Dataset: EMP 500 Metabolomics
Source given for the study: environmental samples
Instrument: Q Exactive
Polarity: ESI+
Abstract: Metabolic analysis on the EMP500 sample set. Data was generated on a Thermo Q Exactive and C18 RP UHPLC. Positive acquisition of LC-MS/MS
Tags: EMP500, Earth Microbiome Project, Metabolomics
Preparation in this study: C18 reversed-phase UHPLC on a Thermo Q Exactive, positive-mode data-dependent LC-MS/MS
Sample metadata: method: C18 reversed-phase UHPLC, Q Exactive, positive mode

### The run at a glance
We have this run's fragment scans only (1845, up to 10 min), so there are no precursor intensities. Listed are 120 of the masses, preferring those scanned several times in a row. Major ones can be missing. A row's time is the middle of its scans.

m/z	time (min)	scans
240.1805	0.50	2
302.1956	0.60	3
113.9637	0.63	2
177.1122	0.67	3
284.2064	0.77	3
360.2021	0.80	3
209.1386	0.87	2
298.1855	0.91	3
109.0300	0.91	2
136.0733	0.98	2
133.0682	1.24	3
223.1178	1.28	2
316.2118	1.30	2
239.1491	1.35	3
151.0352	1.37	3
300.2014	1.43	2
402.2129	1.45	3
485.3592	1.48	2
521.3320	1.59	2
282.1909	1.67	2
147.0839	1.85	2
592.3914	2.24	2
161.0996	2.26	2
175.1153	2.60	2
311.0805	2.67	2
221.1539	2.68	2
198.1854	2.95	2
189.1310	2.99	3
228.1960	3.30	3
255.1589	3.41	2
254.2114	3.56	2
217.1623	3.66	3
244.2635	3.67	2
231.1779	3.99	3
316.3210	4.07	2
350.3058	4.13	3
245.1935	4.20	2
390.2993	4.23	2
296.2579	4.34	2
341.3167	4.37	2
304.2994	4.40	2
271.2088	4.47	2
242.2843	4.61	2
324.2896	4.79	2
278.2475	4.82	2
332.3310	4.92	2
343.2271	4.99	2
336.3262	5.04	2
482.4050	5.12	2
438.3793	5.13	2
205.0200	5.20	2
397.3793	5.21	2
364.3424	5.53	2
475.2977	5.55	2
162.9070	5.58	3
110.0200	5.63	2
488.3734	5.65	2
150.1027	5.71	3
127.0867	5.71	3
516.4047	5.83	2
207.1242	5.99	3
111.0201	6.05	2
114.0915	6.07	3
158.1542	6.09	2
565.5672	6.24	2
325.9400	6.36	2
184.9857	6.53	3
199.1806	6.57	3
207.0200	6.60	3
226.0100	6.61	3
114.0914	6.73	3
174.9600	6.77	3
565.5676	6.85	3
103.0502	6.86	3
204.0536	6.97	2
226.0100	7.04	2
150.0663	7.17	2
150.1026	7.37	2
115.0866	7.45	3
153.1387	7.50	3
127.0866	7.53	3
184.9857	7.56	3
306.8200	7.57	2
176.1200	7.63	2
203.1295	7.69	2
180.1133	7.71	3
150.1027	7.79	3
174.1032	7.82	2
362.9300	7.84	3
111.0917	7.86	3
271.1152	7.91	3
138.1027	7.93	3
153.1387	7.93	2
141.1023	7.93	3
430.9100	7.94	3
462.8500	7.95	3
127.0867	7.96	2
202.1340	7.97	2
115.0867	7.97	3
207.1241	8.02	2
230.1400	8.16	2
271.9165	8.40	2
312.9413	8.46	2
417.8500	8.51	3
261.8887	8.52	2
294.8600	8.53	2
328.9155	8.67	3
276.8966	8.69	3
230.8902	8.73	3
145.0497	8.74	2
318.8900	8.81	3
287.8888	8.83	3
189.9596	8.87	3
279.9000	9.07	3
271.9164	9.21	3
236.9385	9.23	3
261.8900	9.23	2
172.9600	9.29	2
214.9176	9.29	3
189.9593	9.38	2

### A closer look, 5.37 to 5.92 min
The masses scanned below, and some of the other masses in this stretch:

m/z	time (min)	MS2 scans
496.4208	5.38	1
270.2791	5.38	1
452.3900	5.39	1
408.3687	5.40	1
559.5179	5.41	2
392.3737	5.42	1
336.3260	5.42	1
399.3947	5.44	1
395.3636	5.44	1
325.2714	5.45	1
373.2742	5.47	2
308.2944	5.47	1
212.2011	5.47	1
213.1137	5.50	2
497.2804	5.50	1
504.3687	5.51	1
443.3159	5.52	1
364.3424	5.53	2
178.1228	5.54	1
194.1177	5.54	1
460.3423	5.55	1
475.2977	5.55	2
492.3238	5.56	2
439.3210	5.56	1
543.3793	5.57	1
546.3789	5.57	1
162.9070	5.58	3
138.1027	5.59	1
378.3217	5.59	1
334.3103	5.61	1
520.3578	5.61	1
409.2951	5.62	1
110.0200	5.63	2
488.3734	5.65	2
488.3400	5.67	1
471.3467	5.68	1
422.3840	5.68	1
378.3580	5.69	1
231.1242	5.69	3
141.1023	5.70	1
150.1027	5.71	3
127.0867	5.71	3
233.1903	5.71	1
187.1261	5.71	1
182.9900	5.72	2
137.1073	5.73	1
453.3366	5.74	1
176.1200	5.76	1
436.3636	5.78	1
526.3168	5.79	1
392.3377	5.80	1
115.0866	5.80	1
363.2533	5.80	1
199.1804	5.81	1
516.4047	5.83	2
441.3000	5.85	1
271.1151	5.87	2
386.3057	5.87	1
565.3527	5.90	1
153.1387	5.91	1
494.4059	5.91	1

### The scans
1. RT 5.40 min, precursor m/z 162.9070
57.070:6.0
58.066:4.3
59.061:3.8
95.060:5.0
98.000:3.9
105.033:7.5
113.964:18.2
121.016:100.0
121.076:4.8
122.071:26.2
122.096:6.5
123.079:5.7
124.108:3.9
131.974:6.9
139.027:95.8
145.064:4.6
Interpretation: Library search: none. No formula scored well.

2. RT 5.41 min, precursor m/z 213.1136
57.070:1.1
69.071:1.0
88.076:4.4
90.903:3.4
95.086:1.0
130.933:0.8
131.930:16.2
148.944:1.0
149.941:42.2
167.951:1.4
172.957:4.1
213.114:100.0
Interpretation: Likely inorganic or metal-containing ion. Confidence 0.80.

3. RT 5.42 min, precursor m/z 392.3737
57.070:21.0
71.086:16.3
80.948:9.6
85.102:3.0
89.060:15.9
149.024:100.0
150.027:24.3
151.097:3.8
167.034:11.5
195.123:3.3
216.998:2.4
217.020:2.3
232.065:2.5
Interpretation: Likely formula C22H46O4 ([M+NH4]+, ion C22H50NO4+).

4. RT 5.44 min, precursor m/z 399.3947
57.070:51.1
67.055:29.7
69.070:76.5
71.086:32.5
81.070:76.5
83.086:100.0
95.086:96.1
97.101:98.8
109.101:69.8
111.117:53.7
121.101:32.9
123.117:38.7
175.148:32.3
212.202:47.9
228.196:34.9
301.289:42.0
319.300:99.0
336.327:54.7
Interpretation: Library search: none. Ranked ion formulas (unconfirmed): C24H51N2O2+ 0.50. The first would be C24H50N2O2 as [M+H]+. If C24H51N2O2+: fragment formulas: 336.327 C22H42NO+, 228.196 C13H26NO2+, 212.202 C13H26NO+, 175.148 C13H19+, 123.117 C9H15+, 121.101 C9H13+, 111.117 C8H15+, 109.101 C8H13+, 97.101 C7H13+, 95.086 C7H11+, 83.086 C6H11+, 81.070 C6H9+, 71.086 C5H11+, 69.070 C5H9+, 67.055 C5H7+, 57.070 C4H9+.

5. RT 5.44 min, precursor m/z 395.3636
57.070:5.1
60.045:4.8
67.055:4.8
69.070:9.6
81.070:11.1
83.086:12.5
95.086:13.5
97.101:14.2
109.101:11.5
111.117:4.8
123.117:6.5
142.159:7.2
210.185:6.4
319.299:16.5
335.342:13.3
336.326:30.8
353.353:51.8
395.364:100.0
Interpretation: Tentative composition C24H47N2O2+. Confidence 0.78.
Peak formulas, by exact mass:
- m/z 57.070 C4H9+
- m/z 60.045 C2H6NO+
- m/z 67.055 C5H7+
- m/z 69.070 C5H9+
- m/z 81.070 C6H9+
- m/z 83.086 C6H11+
- m/z 95.086 C7H11+
- m/z 97.101 C7H13+
- m/z 109.101 C8H13+
- m/z 111.117 C8H15+
- m/z 123.117 C9H15+
- m/z 142.159 C9H20N+
- m/z 210.185 C13H24NO+
- m/z 319.299 C22H39O+ loss of C2H8N2O
- m/z 335.342 C22H43N2+ loss of C2H4O2
- m/z 336.326 C22H42NO+ loss of C2H5NO
- m/z 353.353 C22H45N2O+ loss of C2H2O
- m/z 395.364 C24H47N2O2+ (precursor)

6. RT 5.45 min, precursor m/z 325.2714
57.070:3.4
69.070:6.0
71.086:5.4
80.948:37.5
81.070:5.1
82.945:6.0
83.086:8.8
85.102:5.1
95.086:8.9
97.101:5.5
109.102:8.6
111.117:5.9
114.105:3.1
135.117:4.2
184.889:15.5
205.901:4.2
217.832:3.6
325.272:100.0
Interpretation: Likely formula C18H38O3 ([M+Na]+, ion C18H38NaO3+). Another ion of the same compound would help confirm this. Confidence 0.74.
Peak formulas, by exact mass:
- m/z 57.070 C4H9+
- m/z 69.070 C5H9+
- m/z 71.086 C5H11+
- m/z 81.070 C6H9+
- m/z 83.086 C6H11+
- m/z 85.102 C6H13+
- m/z 95.086 C7H11+
- m/z 97.101 C7H13+
- m/z 109.102 C8H13+
- m/z 111.117 C8H15+
- m/z 135.117 C10H15+
- m/z 325.272 C18H38NaO3+ (precursor)

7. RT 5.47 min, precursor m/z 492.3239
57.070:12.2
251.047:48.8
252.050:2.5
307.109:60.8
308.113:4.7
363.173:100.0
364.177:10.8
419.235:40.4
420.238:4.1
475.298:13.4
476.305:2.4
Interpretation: Tentatively bis(2,4-ditert-butylphenyl) hydrogen phosphate, CC(C)(C)c1ccc(OP(=O)(O)Oc2ccc(C(C)(C)C)cc2C(C)(C)C)c(C(C)(C)C)c1 (C28H43O4P, [M+NH4]+). Confidence 0.64. Class: Organic phosphoric acids and derivatives.
Ranked candidates for C28H43O4P [M+NH4]+:
- bis(2,4-ditert-butylphenyl) hydrogen phosphate, CC(C)(C)c1ccc(OP(=O)(O)Oc2ccc(C(C)(C)C)cc2C(C)(C)C)c(C(C)(C)C)c1 (0.64)
- bis(2,6-ditert-butylphenyl) hydrogen phosphate, CC(C)(C)c1cccc(C(C)(C)C)c1OP(=O)(O)Oc1c(C(C)(C)C)cccc1C(C)(C)C (0.04)
- bis(3,5-ditert-butylphenyl) hydrogen phosphate, CC(C)(C)c1cc(OP(=O)(O)Oc2cc(C(C)(C)C)cc(C(C)(C)C)c2)cc(C(C)(C)C)c1 (0.03)
- not listed (0.29)
Peak formulas, by exact mass:
- m/z 57.070 C4H9+
- m/z 251.047 C12H12O4P+
- m/z 307.109 C16H20O4P+
- m/z 363.173 C20H28O4P+
- m/z 419.235 C24H36O4P+ loss of C4H11N
- m/z 475.298 C28H44O4P+ loss of NH3

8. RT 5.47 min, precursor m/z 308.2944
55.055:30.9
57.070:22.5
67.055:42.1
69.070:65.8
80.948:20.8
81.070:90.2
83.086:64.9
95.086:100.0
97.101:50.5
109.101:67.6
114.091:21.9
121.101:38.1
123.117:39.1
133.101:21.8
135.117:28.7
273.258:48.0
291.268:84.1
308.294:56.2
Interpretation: Likely formula C20H37NO ([M+H]+, ion C20H38NO+). Confidence 0.75.
Peak formulas, by exact mass:
- m/z 55.055 C4H7+
- m/z 57.070 C4H9+
- m/z 67.055 C5H7+
- m/z 69.070 C5H9+
- m/z 81.070 C6H9+
- m/z 83.086 C6H11+
- m/z 95.086 C7H11+
- m/z 97.101 C7H13+
- m/z 109.101 C8H13+
- m/z 114.091 C6H12NO+
- m/z 121.101 C9H13+
- m/z 123.117 C9H15+
- m/z 133.101 C10H13+
- m/z 135.117 C10H15+
- m/z 273.258 C20H33+ loss of H2O + NH3
- m/z 291.268 C20H35O+ loss of NH3
- m/z 308.294 C20H38NO+ (precursor)

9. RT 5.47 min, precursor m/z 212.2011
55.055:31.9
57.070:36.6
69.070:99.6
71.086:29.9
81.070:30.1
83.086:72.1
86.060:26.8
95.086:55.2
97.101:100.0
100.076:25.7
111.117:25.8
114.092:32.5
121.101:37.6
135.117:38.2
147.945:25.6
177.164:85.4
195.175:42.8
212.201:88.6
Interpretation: Composition C13H26NO+; not identified further. Confidence 1.00.
Peak formulas, by exact mass:
- m/z 55.055 C4H7+
- m/z 57.070 C4H9+
- m/z 69.070 C5H9+
- m/z 71.086 C5H11+
- m/z 81.070 C6H9+
- m/z 83.086 C6H11+
- m/z 86.060 C4H8NO+
- m/z 95.086 C7H11+
- m/z 97.101 C7H13+
- m/z 100.076 C5H10NO+
- m/z 111.117 C8H15+
- m/z 114.092 C6H12NO+ loss of C7H14
- m/z 135.117 C10H15+
- m/z 177.164 C13H21+ loss of H2O + NH3
- m/z 195.175 C13H23O+ loss of NH3
- m/z 212.201 C13H26NO+ (precursor)

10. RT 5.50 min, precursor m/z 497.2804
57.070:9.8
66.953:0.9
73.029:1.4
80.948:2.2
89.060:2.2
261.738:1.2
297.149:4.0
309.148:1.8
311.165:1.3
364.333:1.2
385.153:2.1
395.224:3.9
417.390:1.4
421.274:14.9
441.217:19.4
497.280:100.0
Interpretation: Appears at about the same time as scan 7, and together they fit one molecule, C28H43O4P, as [M+NH4]+ there and [M+Na]+ here. Going by this scan only: Tentative composition C24H41N4O5S+. A better scan would help confirm this. Confidence 0.67.
Ranked candidates for C24H40N4O5S [M+H]+:
- Cc1c(C)c(S(=O)(=O)NC(N)=NCCCC(N)C(=O)OC(C)(C)C)c(C)c2c1OC(C)(C)CC2 (0.36)
- not listed (0.64)
Peak formulas, by exact mass:
- m/z 57.070 C4H9+
- m/z 73.029 C3H5O2+
- m/z 297.149 C11H25N2O5S+
- m/z 309.148 C12H25N2O5S+
- m/z 311.165 C12H27N2O5S+
- m/z 385.153 C16H25N4O5S+
- m/z 441.217 C20H33N4O5S+ loss of C4H8
- m/z 497.280 C24H41N4O5S+ (precursor)

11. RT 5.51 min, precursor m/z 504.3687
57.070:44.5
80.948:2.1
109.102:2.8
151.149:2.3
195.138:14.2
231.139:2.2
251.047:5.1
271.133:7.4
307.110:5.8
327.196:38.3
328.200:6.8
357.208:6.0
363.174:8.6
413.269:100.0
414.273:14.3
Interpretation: Composition C30H50NO5+; not identified further. A better scan would help confirm this. Some main peaks are unassigned, so the spectrum may be mixed.

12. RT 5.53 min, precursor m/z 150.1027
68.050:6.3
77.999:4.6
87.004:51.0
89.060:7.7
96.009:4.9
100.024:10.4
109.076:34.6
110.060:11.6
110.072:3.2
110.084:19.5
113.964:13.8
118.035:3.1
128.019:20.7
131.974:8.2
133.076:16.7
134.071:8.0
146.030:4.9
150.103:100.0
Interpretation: Composition C8H12N3+; not identified further. A better scan would help confirm this.

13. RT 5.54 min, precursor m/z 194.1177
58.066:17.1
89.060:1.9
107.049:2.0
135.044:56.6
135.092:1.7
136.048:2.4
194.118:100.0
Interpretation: Likely formula C11H16NO2 ([M]+, ion C11H16NO2+). Confidence 0.88.
Ranked candidates for C11H16NO2 [M]+:
- (4-carboxyphenyl)methyl-trimethylazanium, C[N+](C)(C)Cc1ccc(C(=O)O)cc1 (0.57)
- (3-carboxyphenyl)methyl-trimethylazanium, C[N+](C)(C)Cc1cccc(C(=O)O)c1 (0.06)
- not listed (0.37)
Peak formulas, by exact mass:
- m/z 58.066 C3H8N+
- m/z 135.044 C8H7O2+ loss of C3H9N
- m/z 194.118 C11H16NO2+ (precursor)

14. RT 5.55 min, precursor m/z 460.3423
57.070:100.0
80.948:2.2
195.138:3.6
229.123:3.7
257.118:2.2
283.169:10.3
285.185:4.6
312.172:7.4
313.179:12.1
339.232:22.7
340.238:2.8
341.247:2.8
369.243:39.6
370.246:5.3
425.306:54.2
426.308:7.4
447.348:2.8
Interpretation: Likely formula C28H42O4 ([M+NH4]+, ion C28H46NO4+). Confidence 0.88.
Peak formulas, by exact mass:
- m/z 57.070 C4H9+
- m/z 285.185 C19H25O2+
- m/z 425.306 C28H41O3+ loss of H2O + NH3

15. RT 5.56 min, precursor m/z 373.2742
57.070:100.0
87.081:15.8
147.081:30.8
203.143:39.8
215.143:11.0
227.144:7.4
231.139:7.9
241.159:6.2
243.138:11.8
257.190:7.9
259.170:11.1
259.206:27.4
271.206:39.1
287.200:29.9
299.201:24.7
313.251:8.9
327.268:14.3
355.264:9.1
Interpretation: Composition C24H37O3+; not identified further. Confidence 1.00.
Peak formulas, by exact mass:
- m/z 57.070 C4H9+
- m/z 87.081 C5H11O+
- m/z 147.081 C10H11O+
- m/z 203.143 C14H19O+
- m/z 215.143 C15H19O+
- m/z 227.144 C16H19O+
- m/z 231.139 C15H19O2+
- m/z 241.159 C17H21O+
- m/z 243.138 C16H19O2+
- m/z 257.190 C18H25O+
- m/z 259.170 C17H23O2+
- m/z 259.206 C18H27O+
- m/z 271.206 C19H27O+
- m/z 287.200 C19H27O2+ loss of C5H10O
- m/z 299.201 C20H27O2+ loss of C4H10O
- m/z 327.268 C23H35O+ loss of CH2O2
- m/z 355.264 C24H35O2+ loss of H2O

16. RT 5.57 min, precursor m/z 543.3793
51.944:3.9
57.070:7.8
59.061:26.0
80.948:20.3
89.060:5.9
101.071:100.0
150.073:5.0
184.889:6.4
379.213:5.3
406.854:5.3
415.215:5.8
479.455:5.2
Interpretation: Tentative composition C28H57NaO6P+. Another ion of the same compound would help confirm this. Some main peaks are unassigned, so the spectrum may be mixed.

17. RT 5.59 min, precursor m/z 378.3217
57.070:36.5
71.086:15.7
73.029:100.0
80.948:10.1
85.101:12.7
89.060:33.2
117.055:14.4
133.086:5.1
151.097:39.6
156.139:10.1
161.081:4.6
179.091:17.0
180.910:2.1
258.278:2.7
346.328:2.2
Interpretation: Composition C20H44NO5+; not identified further. Confidence 0.99.
Peak formulas, by exact mass:
- m/z 57.070 C4H9+
- m/z 71.086 C5H11+
- m/z 73.029 C3H5O2+
- m/z 85.101 C6H13+
- m/z 117.055 C5H9O3+
- m/z 151.097 C6H15O4+
- m/z 156.139 C9H18NO+
- m/z 161.081 C7H13O4+
- m/z 179.091 C7H15O5+

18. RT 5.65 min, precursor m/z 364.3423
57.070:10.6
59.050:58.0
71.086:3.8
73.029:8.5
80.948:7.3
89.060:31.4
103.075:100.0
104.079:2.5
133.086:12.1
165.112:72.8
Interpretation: Likely formula C20H42O4 ([M+NH4]+, ion C20H46NO4+). Confidence 0.95. Class: Organooxygen compounds.
Ranked candidates for C20H42O4 [M+NH4]+:
- 1-[2-[2-(2-methoxyethoxy)ethoxy]ethoxy]tridecane, CCCCCCCCCCCCCOCCOCCOCCOC (0.49)
- CCCCCCCCCCCC(C)OCCOCCOCCOC (in silico) (0.04)
- not listed (0.47)
Peak formulas, by exact mass:
- m/z 57.070 C4H9+
- m/z 59.050 C3H7O+
- m/z 73.029 C3H5O2+
- m/z 103.075 C5H11O2+
- m/z 165.112 C7H17O4+

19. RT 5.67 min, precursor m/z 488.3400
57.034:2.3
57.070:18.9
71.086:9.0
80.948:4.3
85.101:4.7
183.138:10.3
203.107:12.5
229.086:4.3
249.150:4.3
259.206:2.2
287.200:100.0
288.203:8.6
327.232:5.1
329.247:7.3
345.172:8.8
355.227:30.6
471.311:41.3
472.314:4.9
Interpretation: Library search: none. No formula scored well. Small ions: 71.086 C5H11+, 57.070 C4H9+.

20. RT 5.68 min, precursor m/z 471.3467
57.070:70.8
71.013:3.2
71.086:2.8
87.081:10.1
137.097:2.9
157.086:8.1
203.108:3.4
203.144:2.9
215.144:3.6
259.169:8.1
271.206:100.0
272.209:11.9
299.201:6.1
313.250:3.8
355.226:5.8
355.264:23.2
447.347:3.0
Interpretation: Composition C30H47O4+; not identified further. Confidence 0.96.
Peak formulas, by exact mass:
- m/z 57.070 C4H9+
- m/z 87.081 C5H11O+
- m/z 157.086 C8H13O3+
- m/z 259.169 C17H23O2+
- m/z 271.206 C19H27O+
- m/z 299.201 C20H27O2+
- m/z 355.226 C23H31O3+
- m/z 355.264 C24H35O2+

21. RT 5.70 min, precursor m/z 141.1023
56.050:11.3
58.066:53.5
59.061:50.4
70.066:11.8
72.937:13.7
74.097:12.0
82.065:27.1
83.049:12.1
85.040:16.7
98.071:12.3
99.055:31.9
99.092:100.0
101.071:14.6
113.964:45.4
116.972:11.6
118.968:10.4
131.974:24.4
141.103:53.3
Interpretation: Likely formula C7H12N2O ([M+H]+, ion C7H13N2O+). Confidence 0.93.
Peak formulas, by exact mass:
- m/z 56.050 C3H6N+ loss of C4H7NO
- m/z 58.066 C3H8N+ loss of C4H5NO
- m/z 59.061 C2H7N2+ loss of C5H6O
- m/z 70.066 C4H8N+ loss of C3H5NO
- m/z 74.097 C4H12N+ loss of C3HNO
- m/z 82.065 C5H8N+ loss of C2H5NO
- m/z 83.049 C5H7O+ loss of C2H6N2
- m/z 85.040 C3H5N2O+ loss of C4H8
- m/z 99.055 C4H7N2O+ loss of C3H6
- m/z 99.092 C5H11N2+ loss of C2H2O
- m/z 101.071 C4H9N2O+ loss of C3H4
- m/z 141.103 C7H13N2O+ (precursor)

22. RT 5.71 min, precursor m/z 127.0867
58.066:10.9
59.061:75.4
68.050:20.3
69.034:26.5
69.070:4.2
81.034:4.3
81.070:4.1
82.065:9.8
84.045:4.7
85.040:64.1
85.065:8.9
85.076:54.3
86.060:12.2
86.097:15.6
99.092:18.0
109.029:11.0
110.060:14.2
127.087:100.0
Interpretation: Composition C6H11N2O+; not identified further. Confidence 1.00.
Peak formulas, by exact mass:
- m/z 58.066 C3H8N+ loss of C3H3NO
- m/z 59.061 C2H7N2+ loss of C4H4O
- m/z 68.050 C4H6N+ loss of C2H5NO
- m/z 69.034 C4H5O+ loss of C2H6N2
- m/z 69.070 C5H9+ loss of CH2N2O
- m/z 81.034 C5H5O+ loss of CH6N2
- m/z 82.065 C5H8N+ loss of CH3NO
- m/z 84.045 C4H6NO+ loss of C2H5N
- m/z 85.040 C3H5N2O+ loss of C3H6
- m/z 85.065 C5H9O+ loss of CH2N2
- m/z 85.076 C4H9N2+ loss of C2H2O
- m/z 86.060 C4H8NO+ loss of C2H3N
- m/z 99.092 C5H11N2+ loss of CO
- m/z 110.060 C6H8NO+ loss of NH3
- m/z 127.087 C6H11N2O+ (precursor)

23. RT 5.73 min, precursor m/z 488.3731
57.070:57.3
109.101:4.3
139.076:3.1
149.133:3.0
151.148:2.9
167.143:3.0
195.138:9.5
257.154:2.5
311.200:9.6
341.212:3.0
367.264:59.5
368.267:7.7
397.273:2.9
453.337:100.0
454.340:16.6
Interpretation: Likely formula C30H46O4 ([M+NH4]+, ion C30H50NO4+). Confidence 0.92.
Peak formulas, by exact mass:
- m/z 57.070 C4H9+
- m/z 109.101 C8H13+
- m/z 195.138 C12H19O2+
- m/z 453.337 C30H45O3+ loss of H2O + NH3

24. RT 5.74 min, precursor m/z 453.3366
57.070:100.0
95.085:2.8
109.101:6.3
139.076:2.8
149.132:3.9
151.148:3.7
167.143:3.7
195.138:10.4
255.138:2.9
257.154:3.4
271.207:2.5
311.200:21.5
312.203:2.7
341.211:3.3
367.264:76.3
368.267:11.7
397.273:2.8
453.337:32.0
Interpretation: Composition C30H45O3+; not identified further. Confidence 1.00.
Peak formulas, by exact mass:
- m/z 57.070 C4H9+
- m/z 109.101 C8H13+
- m/z 195.138 C12H19O2+
- m/z 311.200 C21H27O2+
- m/z 367.264 C25H35O2+ loss of C5H10O
- m/z 453.337 C30H45O3+ (precursor)

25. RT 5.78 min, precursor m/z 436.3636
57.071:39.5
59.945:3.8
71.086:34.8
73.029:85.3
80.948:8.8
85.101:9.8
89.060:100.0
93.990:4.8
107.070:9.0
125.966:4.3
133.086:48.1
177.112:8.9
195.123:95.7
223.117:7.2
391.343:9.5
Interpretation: Likely formula C23H46O6 ([M+NH4]+, ion C23H50NO6+). Confidence 0.90. Class: Carboxylic acids and derivatives.
Ranked candidates for C23H46O6 [M+NH4]+:
- CCCCCCCCCCCCCCOCCOCCOCCOCCOC=O (in silico) (0.21)
- not listed (0.79)
Peak formulas, by exact mass:
- m/z 57.071 C4H9+
- m/z 71.086 C5H11+
- m/z 73.029 C3H5O2+
- m/z 85.101 C6H13+
- m/z 107.070 C4H11O3+
- m/z 195.123 C8H19O5+
- m/z 223.117 C9H19O6+
- m/z 391.343 C22H47O5+ loss of CH3NO

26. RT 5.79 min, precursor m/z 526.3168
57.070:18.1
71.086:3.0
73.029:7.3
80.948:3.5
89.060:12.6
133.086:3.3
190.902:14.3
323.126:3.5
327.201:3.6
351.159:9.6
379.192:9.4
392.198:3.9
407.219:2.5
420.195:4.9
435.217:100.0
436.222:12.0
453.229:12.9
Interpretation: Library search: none. No formula scored well. Small ions: 89.060 C4H9O2+, 73.029 C3H5O2+, 57.070 C4H9+.

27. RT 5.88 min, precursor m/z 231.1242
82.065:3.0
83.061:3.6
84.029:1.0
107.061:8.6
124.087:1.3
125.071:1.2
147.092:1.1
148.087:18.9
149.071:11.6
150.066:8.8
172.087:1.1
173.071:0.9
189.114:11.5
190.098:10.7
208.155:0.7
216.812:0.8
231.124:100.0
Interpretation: Composition C12H15N4O+; not identified further. Confidence 1.00.
Peak formulas, by exact mass:
- m/z 82.065 C5H8N+
- m/z 83.061 C4H7N2+
- m/z 107.061 C6H7N2+
- m/z 124.087 C6H10N3+
- m/z 125.071 C6H9N2O+
- m/z 147.092 C9H11N2+ loss of C3H4N2O
- m/z 148.087 C8H10N3+ loss of C4H5NO
- m/z 149.071 C8H9N2O+ loss of C4H6N2
- m/z 150.066 C7H8N3O+ loss of C5H7N
- m/z 172.087 C10H10N3+ loss of C2H5NO
- m/z 173.071 C10H9N2O+ loss of C2H6N2
- m/z 189.114 C10H13N4+ loss of C2H2O
- m/z 190.098 C10H12N3O+ loss of C2H3N
- m/z 231.124 C12H15N4O+ (precursor)

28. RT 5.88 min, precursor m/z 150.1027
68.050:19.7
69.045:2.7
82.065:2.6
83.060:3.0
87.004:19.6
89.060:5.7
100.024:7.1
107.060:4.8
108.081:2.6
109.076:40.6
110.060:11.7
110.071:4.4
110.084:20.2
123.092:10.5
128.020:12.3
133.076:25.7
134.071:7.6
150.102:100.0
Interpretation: Composition C8H12N3+; not identified further. Confidence 0.99.
Peak formulas, by exact mass:
- m/z 68.050 C4H6N+ loss of C4H6N2
- m/z 69.045 C3H5N2+ loss of C5H7N
- m/z 82.065 C5H8N+ loss of C3H4N2
- m/z 83.060 C4H7N2+ loss of C4H5N
- m/z 107.060 C6H7N2+ loss of C2H5N
- m/z 108.081 C7H10N+ loss of CH2N2
- m/z 109.076 C6H9N2+ loss of C2H3N
- m/z 110.071 C5H8N3+ loss of C3H4
- m/z 123.092 C7H11N2+ loss of HCN
- m/z 133.076 C8H9N2+ loss of NH3
- m/z 134.071 C7H8N3+ loss of CH4
- m/z 150.102 C8H12N3+ (precursor)

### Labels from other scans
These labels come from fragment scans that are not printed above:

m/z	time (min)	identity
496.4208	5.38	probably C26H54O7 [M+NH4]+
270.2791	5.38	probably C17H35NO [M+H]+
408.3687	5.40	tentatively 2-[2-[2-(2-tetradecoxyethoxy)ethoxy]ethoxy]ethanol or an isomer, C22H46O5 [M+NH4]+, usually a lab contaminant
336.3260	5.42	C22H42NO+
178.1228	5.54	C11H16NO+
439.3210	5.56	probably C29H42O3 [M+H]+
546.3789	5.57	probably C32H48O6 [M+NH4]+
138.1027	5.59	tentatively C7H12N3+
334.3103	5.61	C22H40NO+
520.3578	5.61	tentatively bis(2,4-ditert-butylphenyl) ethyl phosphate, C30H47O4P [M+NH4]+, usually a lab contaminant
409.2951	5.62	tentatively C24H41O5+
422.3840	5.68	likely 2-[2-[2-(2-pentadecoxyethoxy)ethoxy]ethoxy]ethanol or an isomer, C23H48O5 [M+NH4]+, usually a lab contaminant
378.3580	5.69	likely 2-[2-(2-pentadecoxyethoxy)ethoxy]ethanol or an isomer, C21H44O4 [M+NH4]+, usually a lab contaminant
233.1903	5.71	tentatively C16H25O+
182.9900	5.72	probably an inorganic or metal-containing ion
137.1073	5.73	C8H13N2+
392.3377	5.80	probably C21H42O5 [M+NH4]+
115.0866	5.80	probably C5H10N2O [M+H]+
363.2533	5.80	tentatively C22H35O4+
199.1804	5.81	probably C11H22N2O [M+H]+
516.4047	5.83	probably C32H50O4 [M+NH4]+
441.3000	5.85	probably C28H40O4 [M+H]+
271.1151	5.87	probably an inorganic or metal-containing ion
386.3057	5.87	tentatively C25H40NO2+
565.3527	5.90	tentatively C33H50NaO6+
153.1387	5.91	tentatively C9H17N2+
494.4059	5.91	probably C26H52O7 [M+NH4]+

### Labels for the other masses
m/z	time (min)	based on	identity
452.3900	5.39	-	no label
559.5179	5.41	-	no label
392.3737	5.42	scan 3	probably C22H46O4 [M+NH4]+
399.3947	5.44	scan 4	no label
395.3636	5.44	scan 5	tentatively C24H47N2O2+
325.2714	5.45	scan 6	probably C18H38O3 [M+Na]+
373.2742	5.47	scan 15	C24H37O3+
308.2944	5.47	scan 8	probably C20H37NO [M+H]+
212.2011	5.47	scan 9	C13H26NO+
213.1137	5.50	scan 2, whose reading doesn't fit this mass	no label
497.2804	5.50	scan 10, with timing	tentatively C24H41N4O5S+, though it may just be [M+Na]+ of the molecule that gives 492.3238 (C28H43O4P), usually a lab contaminant
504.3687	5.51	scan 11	probably C30H50NO5+ (the spectrum may be mixed)
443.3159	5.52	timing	probably [M+H]+ of the molecule that gives 460.3423 (C28H42O4)
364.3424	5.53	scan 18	probably C20H42O4 [M+NH4]+
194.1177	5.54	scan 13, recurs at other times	probably C11H16NO2 [M]+ (perhaps background, or a peak's tail)
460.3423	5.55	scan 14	probably C28H42O4 [M+NH4]+
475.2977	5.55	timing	probably [M+H]+ of the molecule that gives 492.3238 (C28H43O4P), usually a lab contaminant
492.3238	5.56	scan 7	tentatively bis(2,4-ditert-butylphenyl) hydrogen phosphate, C28H43O4P [M+NH4]+, usually a lab contaminant
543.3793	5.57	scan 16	tentatively C28H57NaO6P+ (the spectrum may be mixed)
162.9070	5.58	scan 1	no label
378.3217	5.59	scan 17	C20H44NO5+
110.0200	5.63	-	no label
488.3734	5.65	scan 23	probably C30H46O4 [M+NH4]+
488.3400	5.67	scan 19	no label
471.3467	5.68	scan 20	C30H47O4+
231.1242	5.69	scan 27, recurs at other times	C12H15N4O+ (perhaps background, or a peak's tail)
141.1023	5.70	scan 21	probably C7H12N2O [M+H]+
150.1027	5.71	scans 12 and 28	probably C8H12N3+
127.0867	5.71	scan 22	C6H11N2O+
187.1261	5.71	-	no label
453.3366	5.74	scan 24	C30H45O3+
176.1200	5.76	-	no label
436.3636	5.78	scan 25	probably C23H46O6 [M+NH4]+
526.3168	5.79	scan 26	no label

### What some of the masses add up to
- At 5.55 min, 2 masses probably come from one molecule, C28H42O4: 460.3423 [M+NH4]+ and 443.3159 [M+H]+.
- At 5.56 min, 2 masses probably come from one molecule, tentatively bis(2,4-ditert-butylphenyl) hydrogen phosphate (C28H43O4P), usually a lab contaminant: 492.3238 [M+NH4]+ and 475.2977 [M+H]+.